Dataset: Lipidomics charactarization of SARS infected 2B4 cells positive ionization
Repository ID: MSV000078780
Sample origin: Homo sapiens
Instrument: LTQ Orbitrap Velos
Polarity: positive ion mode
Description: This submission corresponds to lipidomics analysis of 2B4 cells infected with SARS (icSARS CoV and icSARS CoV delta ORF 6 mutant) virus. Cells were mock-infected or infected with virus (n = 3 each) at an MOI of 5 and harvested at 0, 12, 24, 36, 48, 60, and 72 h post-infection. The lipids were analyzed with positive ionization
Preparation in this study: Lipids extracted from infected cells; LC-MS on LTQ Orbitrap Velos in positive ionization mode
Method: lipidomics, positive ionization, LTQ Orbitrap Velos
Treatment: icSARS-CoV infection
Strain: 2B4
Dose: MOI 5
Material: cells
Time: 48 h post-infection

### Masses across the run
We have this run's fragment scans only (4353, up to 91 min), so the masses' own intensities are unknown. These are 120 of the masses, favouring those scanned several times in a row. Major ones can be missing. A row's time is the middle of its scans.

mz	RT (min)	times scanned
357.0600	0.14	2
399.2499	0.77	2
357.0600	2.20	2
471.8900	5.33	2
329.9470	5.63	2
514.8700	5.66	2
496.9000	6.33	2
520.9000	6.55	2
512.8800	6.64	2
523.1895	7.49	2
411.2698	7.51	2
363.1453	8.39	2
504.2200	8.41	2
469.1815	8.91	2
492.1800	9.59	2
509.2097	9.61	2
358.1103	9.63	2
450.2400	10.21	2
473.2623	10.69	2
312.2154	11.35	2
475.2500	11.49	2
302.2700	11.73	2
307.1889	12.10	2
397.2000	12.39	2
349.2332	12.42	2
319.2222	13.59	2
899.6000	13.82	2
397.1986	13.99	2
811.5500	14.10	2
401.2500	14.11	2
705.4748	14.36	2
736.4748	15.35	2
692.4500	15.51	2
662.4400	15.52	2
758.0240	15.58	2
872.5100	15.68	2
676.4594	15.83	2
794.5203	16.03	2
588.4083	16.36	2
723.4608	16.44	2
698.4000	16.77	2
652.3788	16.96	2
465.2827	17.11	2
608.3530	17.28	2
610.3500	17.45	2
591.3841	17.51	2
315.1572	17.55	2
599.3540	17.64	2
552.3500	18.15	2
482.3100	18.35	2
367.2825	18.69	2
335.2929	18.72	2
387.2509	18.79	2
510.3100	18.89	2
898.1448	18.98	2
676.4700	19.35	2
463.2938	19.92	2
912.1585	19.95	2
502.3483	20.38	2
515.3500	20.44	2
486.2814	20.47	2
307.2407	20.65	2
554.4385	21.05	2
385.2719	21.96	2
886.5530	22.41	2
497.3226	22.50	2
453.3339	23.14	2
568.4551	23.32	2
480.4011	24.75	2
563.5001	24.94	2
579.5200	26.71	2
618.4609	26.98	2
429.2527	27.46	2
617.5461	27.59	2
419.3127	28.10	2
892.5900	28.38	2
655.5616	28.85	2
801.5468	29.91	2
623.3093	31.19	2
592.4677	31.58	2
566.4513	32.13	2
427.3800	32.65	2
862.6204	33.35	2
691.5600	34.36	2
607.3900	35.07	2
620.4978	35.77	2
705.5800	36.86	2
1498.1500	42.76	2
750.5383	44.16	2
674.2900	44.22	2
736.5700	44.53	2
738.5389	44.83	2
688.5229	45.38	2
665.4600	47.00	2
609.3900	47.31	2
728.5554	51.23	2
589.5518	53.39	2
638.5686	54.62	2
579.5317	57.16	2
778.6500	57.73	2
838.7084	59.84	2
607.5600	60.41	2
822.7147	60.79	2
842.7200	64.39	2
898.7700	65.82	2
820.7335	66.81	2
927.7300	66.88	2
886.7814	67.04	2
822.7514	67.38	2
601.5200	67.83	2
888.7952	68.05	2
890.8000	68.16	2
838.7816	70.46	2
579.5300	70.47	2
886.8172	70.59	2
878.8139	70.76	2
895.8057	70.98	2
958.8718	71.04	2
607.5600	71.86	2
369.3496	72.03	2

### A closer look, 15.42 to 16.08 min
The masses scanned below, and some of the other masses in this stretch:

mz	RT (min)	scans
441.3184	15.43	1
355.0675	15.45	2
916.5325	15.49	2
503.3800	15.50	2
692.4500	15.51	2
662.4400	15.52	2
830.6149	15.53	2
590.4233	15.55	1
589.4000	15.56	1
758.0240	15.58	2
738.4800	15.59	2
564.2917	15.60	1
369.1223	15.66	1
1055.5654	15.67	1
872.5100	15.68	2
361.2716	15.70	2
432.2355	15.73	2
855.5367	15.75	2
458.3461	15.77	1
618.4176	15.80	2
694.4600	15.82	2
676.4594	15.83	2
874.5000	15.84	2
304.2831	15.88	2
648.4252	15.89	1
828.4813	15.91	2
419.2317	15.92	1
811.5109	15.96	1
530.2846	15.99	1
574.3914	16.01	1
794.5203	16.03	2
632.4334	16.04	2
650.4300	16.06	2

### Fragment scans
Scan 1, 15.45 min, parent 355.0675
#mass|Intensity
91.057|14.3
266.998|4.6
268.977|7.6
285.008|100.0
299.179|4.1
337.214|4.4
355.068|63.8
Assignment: Likely siloxane background ion. Estimated probability 0.95.

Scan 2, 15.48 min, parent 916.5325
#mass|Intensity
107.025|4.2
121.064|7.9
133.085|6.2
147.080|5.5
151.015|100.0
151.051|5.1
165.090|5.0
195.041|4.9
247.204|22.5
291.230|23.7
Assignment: By mass alone: 133.085 C6H13O3+, 121.064 C8H9O+. Formula: undetermined. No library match.

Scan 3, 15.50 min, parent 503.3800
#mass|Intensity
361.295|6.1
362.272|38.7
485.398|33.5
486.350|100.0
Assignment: Tentative composition C30H51N2O4+. A better scan would help confirm this.

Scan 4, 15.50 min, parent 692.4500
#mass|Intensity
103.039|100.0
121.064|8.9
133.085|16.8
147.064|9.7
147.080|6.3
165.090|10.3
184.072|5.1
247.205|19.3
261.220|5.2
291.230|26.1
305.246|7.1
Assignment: By mass alone: 133.085 C6H13O3+, 121.064 C8H9O+, 103.039 C4H7O3+. Possible markers: 133.085 (polyethylene glycol unit). Formula candidates: C42H62NO7+, score 0.14. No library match.

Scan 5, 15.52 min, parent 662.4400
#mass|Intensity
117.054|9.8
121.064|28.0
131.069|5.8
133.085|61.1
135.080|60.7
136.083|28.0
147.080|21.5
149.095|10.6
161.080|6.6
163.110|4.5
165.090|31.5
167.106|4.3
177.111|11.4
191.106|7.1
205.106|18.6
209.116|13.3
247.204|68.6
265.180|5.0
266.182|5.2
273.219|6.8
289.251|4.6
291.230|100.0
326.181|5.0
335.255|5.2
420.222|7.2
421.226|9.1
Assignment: By mass alone: 149.095 C10H13O+, 135.080 C9H11O+, 133.085 C6H13O3+, 121.064 C8H9O+, 117.054 C5H9O3+. Possible markers: 133.085 (polyethylene glycol unit). Formula: undetermined. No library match.

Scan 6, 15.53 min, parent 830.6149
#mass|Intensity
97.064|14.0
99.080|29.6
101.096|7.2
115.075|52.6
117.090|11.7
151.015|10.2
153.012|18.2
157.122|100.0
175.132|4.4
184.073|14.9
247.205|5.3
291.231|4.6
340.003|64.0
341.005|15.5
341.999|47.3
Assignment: By mass alone: 157.122 C9H17O2+, 115.075 C6H11O2+, 101.096 C6H13O+, 99.080 C6H11O+, 97.064 C6H9O+. Formula: undetermined. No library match.

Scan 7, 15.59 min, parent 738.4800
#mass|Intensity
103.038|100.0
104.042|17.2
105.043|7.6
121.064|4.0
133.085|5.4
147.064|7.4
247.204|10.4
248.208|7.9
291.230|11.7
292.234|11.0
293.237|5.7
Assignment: By mass alone: 133.085 C6H13O3+, 103.038 C4H7O3+. Formula: undetermined. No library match.

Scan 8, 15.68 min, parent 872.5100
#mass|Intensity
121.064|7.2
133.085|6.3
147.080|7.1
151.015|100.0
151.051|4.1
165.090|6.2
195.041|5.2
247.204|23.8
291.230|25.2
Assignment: By mass alone: 133.085 C6H13O3+, 121.064 C8H9O+. Formula: undetermined. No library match.

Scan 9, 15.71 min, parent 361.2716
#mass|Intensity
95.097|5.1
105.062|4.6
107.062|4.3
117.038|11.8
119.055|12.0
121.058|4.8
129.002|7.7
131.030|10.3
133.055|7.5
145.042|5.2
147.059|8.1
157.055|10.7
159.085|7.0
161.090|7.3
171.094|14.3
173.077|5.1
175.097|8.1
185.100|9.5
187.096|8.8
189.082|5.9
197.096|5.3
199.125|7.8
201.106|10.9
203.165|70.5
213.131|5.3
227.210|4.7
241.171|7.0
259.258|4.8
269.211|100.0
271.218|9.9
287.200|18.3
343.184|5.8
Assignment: Tentative composition C23H37O3+.

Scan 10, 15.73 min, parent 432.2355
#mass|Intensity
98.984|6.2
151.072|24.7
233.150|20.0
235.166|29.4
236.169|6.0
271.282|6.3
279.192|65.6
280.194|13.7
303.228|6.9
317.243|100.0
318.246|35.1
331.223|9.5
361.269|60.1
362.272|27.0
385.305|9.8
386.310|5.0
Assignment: Tentative composition C24H34NO6+. A better scan would help confirm this. Some main peaks are unassigned, so the spectrum may be mixed.

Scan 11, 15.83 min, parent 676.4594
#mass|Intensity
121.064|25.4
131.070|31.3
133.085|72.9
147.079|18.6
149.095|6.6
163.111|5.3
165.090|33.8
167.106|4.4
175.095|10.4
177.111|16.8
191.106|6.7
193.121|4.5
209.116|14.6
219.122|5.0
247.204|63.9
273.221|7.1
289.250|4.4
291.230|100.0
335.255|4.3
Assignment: Fragments: 291.230 C19H31O2+, 247.204 C17H27O+, 165.090 C10H13O2+, 133.085 C6H13O3+, 131.070 C6H11O3+, 121.064 C8H9O+. [M+NH4]+ of C35H62O11; a weak lead is CCCCCCCCCc1ccc(OCCOCCOCCOCCOCCOCCOCCOCCOCCOCC=O)cc1 or something close to it. Estimated probability 0.52. Likely class: Phenol ethers.

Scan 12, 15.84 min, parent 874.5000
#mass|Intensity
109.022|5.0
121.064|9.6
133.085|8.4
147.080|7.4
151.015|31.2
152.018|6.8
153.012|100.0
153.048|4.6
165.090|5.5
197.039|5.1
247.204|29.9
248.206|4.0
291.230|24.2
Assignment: By mass alone: 133.085 C6H13O3+, 121.064 C8H9O+. Formula: undetermined. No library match.

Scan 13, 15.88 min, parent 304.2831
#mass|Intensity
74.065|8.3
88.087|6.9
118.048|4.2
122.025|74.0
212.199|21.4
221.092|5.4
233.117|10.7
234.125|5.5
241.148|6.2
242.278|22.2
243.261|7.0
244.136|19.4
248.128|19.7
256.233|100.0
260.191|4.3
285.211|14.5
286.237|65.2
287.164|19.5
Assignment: Tentative composition C17H38NO3+. A better scan would help confirm this. Some main peaks are unassigned, so the spectrum may be mixed.

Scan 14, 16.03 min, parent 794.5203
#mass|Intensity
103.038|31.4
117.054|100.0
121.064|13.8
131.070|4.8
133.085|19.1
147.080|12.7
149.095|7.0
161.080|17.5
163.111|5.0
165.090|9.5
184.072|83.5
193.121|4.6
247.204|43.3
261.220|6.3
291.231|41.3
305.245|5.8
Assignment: By mass alone: 133.085 C6H13O3+, 121.064 C8H9O+, 117.054 C5H9O3+, 103.038 C4H7O3+. Possible markers: 133.085 (polyethylene glycol unit). Formula: undetermined. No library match.

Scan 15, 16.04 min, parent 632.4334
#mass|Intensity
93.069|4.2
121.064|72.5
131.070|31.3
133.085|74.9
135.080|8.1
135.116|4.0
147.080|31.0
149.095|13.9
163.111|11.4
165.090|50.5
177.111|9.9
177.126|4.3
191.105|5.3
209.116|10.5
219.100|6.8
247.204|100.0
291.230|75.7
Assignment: Ion C33H62NO10+, likely [M+NH4]+ of C33H58O10; structure open. Estimated probability 0.85.
Possible structures for C33H58O10 [M+NH4]+ (probability): CCCCCCCCCc1ccc(OCCOCCOCCOCCOCCOCCOCCOCCC(=O)OC)cc1: 0.48; CCCCCCCCCc1ccc(OCCOCCOCCOCCOCCOCCOCCOCCOCC=O)cc1: 0.07; CCCCCCCCCc1ccc(OCCOCCOCCOCCOCCOCCOCCOCCOC(C)=O)cc1: 0.04; other: 0.41

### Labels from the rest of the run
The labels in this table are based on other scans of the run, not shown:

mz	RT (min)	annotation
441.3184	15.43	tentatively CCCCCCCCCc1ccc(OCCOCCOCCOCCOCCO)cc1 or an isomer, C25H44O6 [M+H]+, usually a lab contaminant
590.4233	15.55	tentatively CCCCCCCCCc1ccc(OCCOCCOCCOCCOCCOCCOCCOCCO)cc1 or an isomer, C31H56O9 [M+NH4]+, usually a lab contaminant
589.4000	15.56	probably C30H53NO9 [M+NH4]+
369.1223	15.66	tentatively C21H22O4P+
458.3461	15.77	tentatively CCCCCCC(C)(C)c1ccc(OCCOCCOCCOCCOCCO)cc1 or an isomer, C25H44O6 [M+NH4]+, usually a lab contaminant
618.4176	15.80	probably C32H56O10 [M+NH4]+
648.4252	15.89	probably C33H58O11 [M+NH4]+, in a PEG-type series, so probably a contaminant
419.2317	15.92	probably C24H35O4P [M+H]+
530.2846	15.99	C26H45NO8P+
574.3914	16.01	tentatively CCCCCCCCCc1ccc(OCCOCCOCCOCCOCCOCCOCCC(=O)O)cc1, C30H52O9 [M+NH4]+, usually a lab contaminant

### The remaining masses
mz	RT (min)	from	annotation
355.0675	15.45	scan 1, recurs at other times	probably a siloxane background ion (perhaps background, or a peak's tail)
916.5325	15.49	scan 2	no label
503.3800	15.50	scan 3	tentatively C30H51N2O4+
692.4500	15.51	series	likely an ethoxylated polymer, in a series with steps of C2H4O
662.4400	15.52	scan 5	no label
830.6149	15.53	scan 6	no label
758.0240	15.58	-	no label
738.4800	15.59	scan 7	no label
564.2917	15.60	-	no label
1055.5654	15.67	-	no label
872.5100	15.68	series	likely an ethoxylated polymer, in a series with steps of C2H4O
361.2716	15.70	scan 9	tentatively C23H37O3+
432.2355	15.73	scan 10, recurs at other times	tentatively C24H34NO6+ (the spectrum may be mixed) (perhaps background, or a peak's tail)
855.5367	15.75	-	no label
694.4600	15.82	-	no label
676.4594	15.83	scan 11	tentatively CCCCCCCCCc1ccc(OCCOCCOCCOCCOCCOCCOCCOCCOCCOCC=O)cc1 or an isomer, C35H62O11 [M+NH4]+, usually a lab contaminant
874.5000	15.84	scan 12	no label
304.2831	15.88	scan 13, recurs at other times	tentatively C17H38NO3+ (the spectrum may be mixed) (perhaps background, or a peak's tail)
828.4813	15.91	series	likely an ethoxylated polymer, in a series with steps of C2H4O
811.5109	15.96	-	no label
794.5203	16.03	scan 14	no label
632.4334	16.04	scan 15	probably C33H58O10 [M+NH4]+, in a PEG-type series, so probably a contaminant
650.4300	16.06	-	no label